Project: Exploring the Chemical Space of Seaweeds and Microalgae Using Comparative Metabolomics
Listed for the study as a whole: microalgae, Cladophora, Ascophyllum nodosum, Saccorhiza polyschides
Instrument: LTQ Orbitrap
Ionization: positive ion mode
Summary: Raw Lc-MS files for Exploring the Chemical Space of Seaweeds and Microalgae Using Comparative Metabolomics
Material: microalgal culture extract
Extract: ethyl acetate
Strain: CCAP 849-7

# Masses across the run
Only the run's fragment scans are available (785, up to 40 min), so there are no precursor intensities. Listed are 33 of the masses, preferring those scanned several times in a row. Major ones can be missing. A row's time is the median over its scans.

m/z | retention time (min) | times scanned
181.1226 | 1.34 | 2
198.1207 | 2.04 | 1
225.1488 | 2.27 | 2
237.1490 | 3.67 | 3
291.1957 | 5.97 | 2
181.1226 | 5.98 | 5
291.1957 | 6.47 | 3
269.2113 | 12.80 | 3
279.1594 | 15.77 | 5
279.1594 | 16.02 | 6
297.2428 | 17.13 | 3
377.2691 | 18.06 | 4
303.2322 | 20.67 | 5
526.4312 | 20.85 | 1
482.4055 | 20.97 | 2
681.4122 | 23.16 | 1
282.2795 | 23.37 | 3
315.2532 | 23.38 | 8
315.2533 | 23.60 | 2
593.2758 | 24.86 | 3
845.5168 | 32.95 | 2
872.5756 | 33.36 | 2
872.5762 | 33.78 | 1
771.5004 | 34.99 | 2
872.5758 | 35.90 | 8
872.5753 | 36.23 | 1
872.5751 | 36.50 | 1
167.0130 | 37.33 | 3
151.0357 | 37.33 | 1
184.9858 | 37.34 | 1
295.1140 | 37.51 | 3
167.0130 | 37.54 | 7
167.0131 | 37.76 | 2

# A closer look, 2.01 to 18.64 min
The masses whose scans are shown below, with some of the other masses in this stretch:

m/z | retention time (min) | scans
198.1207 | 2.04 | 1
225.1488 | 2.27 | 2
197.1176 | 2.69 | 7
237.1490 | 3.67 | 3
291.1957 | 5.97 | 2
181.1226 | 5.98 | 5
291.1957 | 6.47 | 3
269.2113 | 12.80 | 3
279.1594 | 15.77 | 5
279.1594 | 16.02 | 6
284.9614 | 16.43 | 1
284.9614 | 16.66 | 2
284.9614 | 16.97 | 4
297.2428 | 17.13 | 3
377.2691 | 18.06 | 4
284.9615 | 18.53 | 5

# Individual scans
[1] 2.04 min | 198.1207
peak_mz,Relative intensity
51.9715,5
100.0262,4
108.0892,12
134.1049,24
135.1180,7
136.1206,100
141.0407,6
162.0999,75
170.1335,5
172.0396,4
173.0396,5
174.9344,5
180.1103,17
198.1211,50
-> The ion is C11H17O3+. The selected precursor is its M+1 isotope peak.

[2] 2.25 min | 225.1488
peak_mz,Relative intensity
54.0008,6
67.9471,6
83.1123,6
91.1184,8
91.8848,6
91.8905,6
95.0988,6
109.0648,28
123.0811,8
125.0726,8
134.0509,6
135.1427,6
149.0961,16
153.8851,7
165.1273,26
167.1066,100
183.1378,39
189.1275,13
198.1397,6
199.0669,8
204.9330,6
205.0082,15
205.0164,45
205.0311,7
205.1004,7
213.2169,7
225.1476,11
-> Tentative composition C13H21O3+.
Assigned peaks:
  225.1476 C13H21O3+ (precursor)
  189.1275 C13H17O+ (loss of 2 H2O)
  183.1378 C11H19O2+ (loss of C2H2O)
  167.1066 C10H15O2+ (loss of C3H6O)
  165.1273 C11H17O+ (loss of C2H4O2)
  149.0961 C10H13O+ (loss of C3H8O2)
  123.0811 C8H11O+
  109.0648 C7H9O+

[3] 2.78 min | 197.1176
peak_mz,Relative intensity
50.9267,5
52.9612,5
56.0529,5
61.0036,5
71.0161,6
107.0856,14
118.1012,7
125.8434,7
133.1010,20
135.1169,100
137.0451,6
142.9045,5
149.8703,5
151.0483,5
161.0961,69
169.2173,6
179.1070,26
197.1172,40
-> Likely Loliolide, CC1(C)CC(O)CC2(C)OC(=O)C=C12 (C11H16O3, [M+H]+).
Candidates for C11H16O3 [M+H]+, with the chance of each:
  0.78 Loliolide, CC1(C)CC(O)CC2(C)OC(=O)C=C12
  0.03 8-hydroxy-5,5-dimethyl-4-oxatricyclo[5.2.1.02,6]decan-3-one, CC1(C)OC(=O)C2C3CC(O)C(C3)C21
  0.19 something else
Assigned peaks:
  197.1172 C11H17O3+ (precursor)
  179.1070 C11H15O2+ (loss of H2O)
  161.0961 C11H13O+ (loss of 2 H2O)
  135.1169 C10H15+ (loss of CH2O3)
  133.1010 C10H13+ (loss of CH2O2 + H2O)
  107.0856 C8H11+ (loss of C3H6O3)

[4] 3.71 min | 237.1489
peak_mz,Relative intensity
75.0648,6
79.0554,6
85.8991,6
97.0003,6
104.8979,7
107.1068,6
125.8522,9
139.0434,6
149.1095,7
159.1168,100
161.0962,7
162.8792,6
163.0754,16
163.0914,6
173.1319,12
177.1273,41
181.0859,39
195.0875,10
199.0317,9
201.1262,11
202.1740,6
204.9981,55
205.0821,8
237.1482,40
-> Tentative composition C14H21O3+.
Assigned peaks:
  237.1482 C14H21O3+ (precursor)
  181.0859 C10H13O3+ (loss of C4H8)
  177.1273 C12H17O+ (loss of C2H4O2)
  173.1319 C13H17+ (loss of CH2O2 + H2O)
  163.0754 C10H11O2+ (loss of C4H10O)
  161.0962 C11H13O+ (loss of C3H8O2)
  159.1168 C12H15+ (loss of C2H6O3)

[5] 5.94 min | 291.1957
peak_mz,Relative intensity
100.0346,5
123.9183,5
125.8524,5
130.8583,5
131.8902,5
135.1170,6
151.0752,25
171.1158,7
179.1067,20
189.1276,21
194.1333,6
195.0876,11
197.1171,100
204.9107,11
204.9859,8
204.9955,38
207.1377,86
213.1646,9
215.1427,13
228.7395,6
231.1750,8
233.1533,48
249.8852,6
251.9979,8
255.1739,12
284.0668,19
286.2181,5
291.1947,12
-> C18H27O3+; most likely C18H26O3 as [M+H]+. No structure assigned.
Assigned peaks:
  291.1947 C18H27O3+ (precursor)
  255.1739 C18H23O+ (loss of 2 H2O)
  233.1533 C15H21O2+ (loss of C3H6O)
  231.1750 C16H23O+ (loss of C2H4O2)
  215.1427 C15H19O+ (loss of C3H8O2)
  213.1646 C16H21+ (loss of C2H6O3)
  207.1377 C13H19O2+ (loss of C5H8O)
  197.1171 C11H17O3+ (loss of C7H10)
  189.1276 C13H17O+
  179.1067 C11H15O2+
  151.0752 C9H11O2+
  135.1170 C10H15+

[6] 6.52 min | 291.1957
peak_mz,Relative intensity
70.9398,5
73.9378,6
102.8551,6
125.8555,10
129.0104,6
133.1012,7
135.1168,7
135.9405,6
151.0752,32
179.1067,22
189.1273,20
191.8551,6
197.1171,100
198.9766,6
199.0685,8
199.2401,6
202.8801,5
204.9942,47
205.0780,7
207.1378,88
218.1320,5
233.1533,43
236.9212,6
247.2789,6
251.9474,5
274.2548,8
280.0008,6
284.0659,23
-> C18H27O3+; most likely C18H26O3 as [M+H]+. No structure assigned.
Assigned peaks:
  233.1533 C15H21O2+ (loss of C3H6O)
  207.1378 C13H19O2+ (loss of C5H8O)
  197.1171 C11H17O3+ (loss of C7H10)
  189.1273 C13H17O+
  179.1067 C11H15O2+
  151.0752 C9H11O2+
  135.1168 C10H15+
  133.1012 C10H13+

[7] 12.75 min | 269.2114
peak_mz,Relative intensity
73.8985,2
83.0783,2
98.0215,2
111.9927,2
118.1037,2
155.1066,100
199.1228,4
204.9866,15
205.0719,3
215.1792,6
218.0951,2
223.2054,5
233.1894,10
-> Neutral losses: 2 H2O to 233.1894. Ranked ion formulas (unconfirmed): C16H29O3+, score 0.87. Assuming C16H29O3+: fragments: 233.1894 C16H25O+, 223.2054 C15H27O+, 215.1792 C16H23+, 155.1066 C9H15O2+.

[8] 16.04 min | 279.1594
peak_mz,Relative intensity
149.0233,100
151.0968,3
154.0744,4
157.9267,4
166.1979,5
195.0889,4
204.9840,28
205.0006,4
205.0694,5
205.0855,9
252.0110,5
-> [M+H]+ of C16H22O4; a weak lead is Dibutyl phthalate, CCCCOC(=O)c1ccccc1C(=O)OCCCC or something close to it.
Assigned peaks:
  205.0855 C12H13O3+ (loss of C4H10O)
  149.0233 C8H5O3+

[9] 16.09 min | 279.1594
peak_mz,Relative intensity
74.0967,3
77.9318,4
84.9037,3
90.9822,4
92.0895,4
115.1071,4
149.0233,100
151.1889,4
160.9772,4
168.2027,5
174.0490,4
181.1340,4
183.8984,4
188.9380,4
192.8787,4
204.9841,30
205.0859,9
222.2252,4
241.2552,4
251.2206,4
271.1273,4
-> [M+H]+ of C16H22O4; a weak lead is Dibutyl phthalate, CCCCOC(=O)c1ccccc1C(=O)OCCCC or something close to it.
Candidates for C16H22O4 [M+H]+, with the chance of each:
  0.43 Dibutyl phthalate, CCCCOC(=O)c1ccccc1C(=O)OCCCC
  0.06 Butyl isobutyl phthalate, CCCCOC(=O)c1ccccc1C(=O)OCC(C)C
  0.03 Diisobutyl phthalate, CC(C)COC(=O)c1ccccc1C(=O)OCC(C)C
  0.48 something else
Assigned peaks:
  205.0859 C12H13O3+ (loss of C4H10O)
  149.0233 C8H5O3+

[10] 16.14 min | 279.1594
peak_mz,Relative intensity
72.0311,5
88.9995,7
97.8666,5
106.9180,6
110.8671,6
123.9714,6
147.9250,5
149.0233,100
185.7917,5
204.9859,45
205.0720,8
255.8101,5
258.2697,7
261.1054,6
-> [M+H]+ of C16H22O4; a weak lead is Dibutyl phthalate, CCCCOC(=O)c1ccccc1C(=O)OCCCC or something close to it. A better scan would help confirm this.
Candidates for C16H22O4 [M+H]+, with the chance of each:
  0.35 Dibutyl phthalate, CCCCOC(=O)c1ccccc1C(=O)OCCCC
  0.05 Butyl isobutyl phthalate, CCCCOC(=O)c1ccccc1C(=O)OCC(C)C
  0.03 Diisobutyl phthalate, CC(C)COC(=O)c1ccccc1C(=O)OCC(C)C
  0.57 something else
Assigned peaks:
  149.0233 C8H5O3+

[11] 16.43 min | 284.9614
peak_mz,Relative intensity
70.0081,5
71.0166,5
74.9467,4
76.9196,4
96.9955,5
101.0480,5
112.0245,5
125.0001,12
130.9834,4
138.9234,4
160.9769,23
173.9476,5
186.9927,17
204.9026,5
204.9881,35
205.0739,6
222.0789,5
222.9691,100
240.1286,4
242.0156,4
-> The ion is C6H13Cl3O4P+. A better scan would help confirm this.

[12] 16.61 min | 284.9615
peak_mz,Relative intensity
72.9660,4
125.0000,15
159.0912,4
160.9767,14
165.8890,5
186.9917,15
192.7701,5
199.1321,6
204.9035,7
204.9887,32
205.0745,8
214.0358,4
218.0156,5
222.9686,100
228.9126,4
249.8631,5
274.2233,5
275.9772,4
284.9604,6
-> Likely Tris(2-chloroethyl) phosphate, O=P(OCCCl)(OCCCl)OCCCl (C6H12Cl3O4P, [M+H]+). A better scan would help confirm this.
Candidates for C6H12Cl3O4P [M+H]+, with the chance of each:
  0.87 Tris(2-chloroethyl) phosphate, O=P(OCCCl)(OCCCl)OCCCl
  0.13 something else

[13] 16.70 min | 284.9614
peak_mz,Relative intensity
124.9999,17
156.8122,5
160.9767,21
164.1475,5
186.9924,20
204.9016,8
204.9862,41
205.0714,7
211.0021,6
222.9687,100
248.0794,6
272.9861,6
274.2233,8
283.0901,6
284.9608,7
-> Likely Tris(2-chloroethyl) phosphate, O=P(OCCCl)(OCCCl)OCCCl (C6H12Cl3O4P, [M+H]+). A better scan would help confirm this.
Candidates for C6H12Cl3O4P [M+H]+, with the chance of each:
  0.85 Tris(2-chloroethyl) phosphate, O=P(OCCCl)(OCCCl)OCCCl
  0.15 something else

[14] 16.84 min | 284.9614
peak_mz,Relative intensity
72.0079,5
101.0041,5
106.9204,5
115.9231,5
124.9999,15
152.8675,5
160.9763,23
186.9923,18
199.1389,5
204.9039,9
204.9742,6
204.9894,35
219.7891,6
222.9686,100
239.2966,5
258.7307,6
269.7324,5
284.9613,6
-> Tentatively Tris(2-chloroethyl) phosphate, O=P(OCCCl)(OCCCl)OCCCl (C6H12Cl3O4P, [M+H]+). A better scan would help confirm this.
Candidates for C6H12Cl3O4P [M+H]+, with the chance of each:
  0.67 Tris(2-chloroethyl) phosphate, O=P(OCCCl)(OCCCl)OCCCl
  0.03 2-[bis(2-chloroethoxy)phosphoryl]ethyl hypochlorite, O=P(CCOCl)(OCCCl)OCCCl
  0.30 something else

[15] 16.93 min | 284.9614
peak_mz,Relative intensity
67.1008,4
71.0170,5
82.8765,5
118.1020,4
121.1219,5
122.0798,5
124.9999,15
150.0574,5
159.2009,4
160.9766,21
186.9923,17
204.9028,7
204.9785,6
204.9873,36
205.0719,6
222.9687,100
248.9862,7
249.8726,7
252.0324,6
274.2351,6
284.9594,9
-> Tentatively Tris(2-chloroethyl) phosphate, O=P(OCCCl)(OCCCl)OCCCl (C6H12Cl3O4P, [M+H]+). A better scan would help confirm this.
Candidates for C6H12Cl3O4P [M+H]+, with the chance of each:
  0.67 Tris(2-chloroethyl) phosphate, O=P(OCCCl)(OCCCl)OCCCl
  0.03 2-[bis(2-chloroethoxy)phosphoryl]ethyl hypochlorite, O=P(CCOCl)(OCCCl)OCCCl
  0.30 something else

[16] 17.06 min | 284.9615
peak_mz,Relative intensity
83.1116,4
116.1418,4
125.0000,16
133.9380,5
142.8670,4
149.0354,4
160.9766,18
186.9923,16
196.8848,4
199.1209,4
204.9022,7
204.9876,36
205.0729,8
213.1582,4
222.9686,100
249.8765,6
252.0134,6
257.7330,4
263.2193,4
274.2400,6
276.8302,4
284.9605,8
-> Likely Tris(2-chloroethyl) phosphate, O=P(OCCCl)(OCCCl)OCCCl (C6H12Cl3O4P, [M+H]+). A better scan would help confirm this.
Candidates for C6H12Cl3O4P [M+H]+, with the chance of each:
  0.89 Tris(2-chloroethyl) phosphate, O=P(OCCCl)(OCCCl)OCCCl
  0.11 something else

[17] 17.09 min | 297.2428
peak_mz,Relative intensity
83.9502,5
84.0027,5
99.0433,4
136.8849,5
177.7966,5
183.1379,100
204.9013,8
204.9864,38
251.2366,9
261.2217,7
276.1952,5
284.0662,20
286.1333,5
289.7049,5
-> C18H33O3+; most likely C18H32O3 as [M+H]+. No structure assigned.
Assigned peaks:
  261.2217 C18H29O+ (loss of 2 H2O)
  251.2366 C17H31O+ (loss of CH2O2)
  183.1379 C11H19O2+
  99.0433 C5H7O2+

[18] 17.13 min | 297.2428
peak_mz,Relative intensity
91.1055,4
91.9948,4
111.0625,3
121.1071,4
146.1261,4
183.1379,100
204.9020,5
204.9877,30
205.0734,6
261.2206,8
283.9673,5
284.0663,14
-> C18H33O3+; most likely C18H32O3 as [M+H]+. No structure assigned.
Assigned peaks:
  261.2206 C18H29O+ (loss of 2 H2O)
  183.1379 C11H19O2+

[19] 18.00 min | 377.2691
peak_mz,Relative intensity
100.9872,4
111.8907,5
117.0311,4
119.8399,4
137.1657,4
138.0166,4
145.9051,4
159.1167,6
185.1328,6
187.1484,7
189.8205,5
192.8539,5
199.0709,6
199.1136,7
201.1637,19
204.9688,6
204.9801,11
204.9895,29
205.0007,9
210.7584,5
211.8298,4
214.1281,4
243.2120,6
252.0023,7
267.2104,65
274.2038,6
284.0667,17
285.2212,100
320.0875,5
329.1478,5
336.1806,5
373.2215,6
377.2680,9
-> Ranked ion formulas (unconfirmed): C23H37O4+, score 0.54. Assuming C23H37O4+: assigned product ions: 285.2212 C20H29O+, 267.2104 C20H27+, 201.1637 C15H21+, 187.1484 C14H19+, 185.1328 C14H17+, 159.1167 C12H15+.

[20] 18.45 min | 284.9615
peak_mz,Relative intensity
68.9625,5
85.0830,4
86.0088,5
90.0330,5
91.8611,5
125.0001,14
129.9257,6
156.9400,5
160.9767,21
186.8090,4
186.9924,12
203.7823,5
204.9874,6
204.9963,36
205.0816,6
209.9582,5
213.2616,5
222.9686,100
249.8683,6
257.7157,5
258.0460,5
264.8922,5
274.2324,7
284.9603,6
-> Likely Tris(2-chloroethyl) phosphate, O=P(OCCCl)(OCCCl)OCCCl (C6H12Cl3O4P, [M+H]+). A better scan would help confirm this.
Candidates for C6H12Cl3O4P [M+H]+, with the chance of each:
  0.87 Tris(2-chloroethyl) phosphate, O=P(OCCCl)(OCCCl)OCCCl
  0.13 something else

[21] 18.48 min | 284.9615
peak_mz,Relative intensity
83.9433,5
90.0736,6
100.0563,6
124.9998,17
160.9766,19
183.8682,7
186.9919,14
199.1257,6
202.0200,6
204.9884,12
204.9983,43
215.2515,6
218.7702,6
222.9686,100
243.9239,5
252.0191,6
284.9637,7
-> Likely Tris(2-chloroethyl) phosphate, O=P(OCCCl)(OCCCl)OCCCl (C6H12Cl3O4P, [M+H]+). A better scan would help confirm this.
Candidates for C6H12Cl3O4P [M+H]+, with the chance of each:
  0.87 Tris(2-chloroethyl) phosphate, O=P(OCCCl)(OCCCl)OCCCl
  0.13 something else

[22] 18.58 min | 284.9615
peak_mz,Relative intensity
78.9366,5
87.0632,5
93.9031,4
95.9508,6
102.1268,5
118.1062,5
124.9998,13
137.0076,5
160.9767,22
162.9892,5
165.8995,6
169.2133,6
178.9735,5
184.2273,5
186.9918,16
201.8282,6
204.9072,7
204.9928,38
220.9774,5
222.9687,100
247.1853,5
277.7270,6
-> Likely Tris(2-chloroethyl) phosphate, O=P(OCCCl)(OCCCl)OCCCl (C6H12Cl3O4P, [M+H]+). A better scan would help confirm this.
Candidates for C6H12Cl3O4P [M+H]+, with the chance of each:
  0.87 Tris(2-chloroethyl) phosphate, O=P(OCCCl)(OCCCl)OCCCl
  0.13 something else

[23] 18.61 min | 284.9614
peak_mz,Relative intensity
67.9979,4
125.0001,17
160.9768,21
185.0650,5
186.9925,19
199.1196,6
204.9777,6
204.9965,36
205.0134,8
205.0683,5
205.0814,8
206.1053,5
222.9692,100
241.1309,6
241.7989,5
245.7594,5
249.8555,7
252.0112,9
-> The ion is C6H13Cl3O4P+. A better scan would help confirm this.

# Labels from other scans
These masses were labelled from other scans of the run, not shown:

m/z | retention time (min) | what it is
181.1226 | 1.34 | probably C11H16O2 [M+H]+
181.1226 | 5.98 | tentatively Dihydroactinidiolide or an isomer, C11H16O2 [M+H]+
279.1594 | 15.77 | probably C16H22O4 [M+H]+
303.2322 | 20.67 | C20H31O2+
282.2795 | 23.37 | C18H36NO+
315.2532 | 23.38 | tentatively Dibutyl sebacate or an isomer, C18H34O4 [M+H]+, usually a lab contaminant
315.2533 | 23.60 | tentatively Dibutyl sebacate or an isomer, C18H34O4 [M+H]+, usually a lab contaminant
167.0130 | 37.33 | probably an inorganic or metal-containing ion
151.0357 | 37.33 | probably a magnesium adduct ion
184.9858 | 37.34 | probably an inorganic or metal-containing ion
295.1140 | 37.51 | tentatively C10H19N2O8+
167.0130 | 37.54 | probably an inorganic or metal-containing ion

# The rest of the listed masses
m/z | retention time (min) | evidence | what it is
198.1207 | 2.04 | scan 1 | perhaps an isotope peak of C11H17O3+
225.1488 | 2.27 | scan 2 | tentatively C13H21O3+
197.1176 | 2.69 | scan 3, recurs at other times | likely Loliolide, C11H16O3 [M+H]+ (perhaps background, or a peak's tail)
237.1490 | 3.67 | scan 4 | tentatively C14H21O3+
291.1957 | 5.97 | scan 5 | probably C18H26O3 [M+H]+
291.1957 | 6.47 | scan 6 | probably C18H26O3 [M+H]+
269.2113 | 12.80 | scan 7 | unlabelled
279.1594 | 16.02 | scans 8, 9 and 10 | tentatively Dibutyl phthalate or an isomer, C16H22O4 [M+H]+, usually a lab contaminant
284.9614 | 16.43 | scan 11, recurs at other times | probably C6H13Cl3O4P+ (perhaps background, or a peak's tail)
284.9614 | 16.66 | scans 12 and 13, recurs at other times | likely Tris(2-chloroethyl) phosphate, C6H12Cl3O4P [M+H]+, usually a lab contaminant (perhaps background, or a peak's tail)
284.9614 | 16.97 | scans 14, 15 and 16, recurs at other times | likely Tris(2-chloroethyl) phosphate, C6H12Cl3O4P [M+H]+, usually a lab contaminant (perhaps background, or a peak's tail)
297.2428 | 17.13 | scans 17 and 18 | probably C18H32O3 [M+H]+
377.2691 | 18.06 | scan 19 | unlabelled
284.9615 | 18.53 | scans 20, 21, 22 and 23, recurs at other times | likely Tris(2-chloroethyl) phosphate, C6H12Cl3O4P [M+H]+, usually a lab contaminant (perhaps background, or a peak's tail)
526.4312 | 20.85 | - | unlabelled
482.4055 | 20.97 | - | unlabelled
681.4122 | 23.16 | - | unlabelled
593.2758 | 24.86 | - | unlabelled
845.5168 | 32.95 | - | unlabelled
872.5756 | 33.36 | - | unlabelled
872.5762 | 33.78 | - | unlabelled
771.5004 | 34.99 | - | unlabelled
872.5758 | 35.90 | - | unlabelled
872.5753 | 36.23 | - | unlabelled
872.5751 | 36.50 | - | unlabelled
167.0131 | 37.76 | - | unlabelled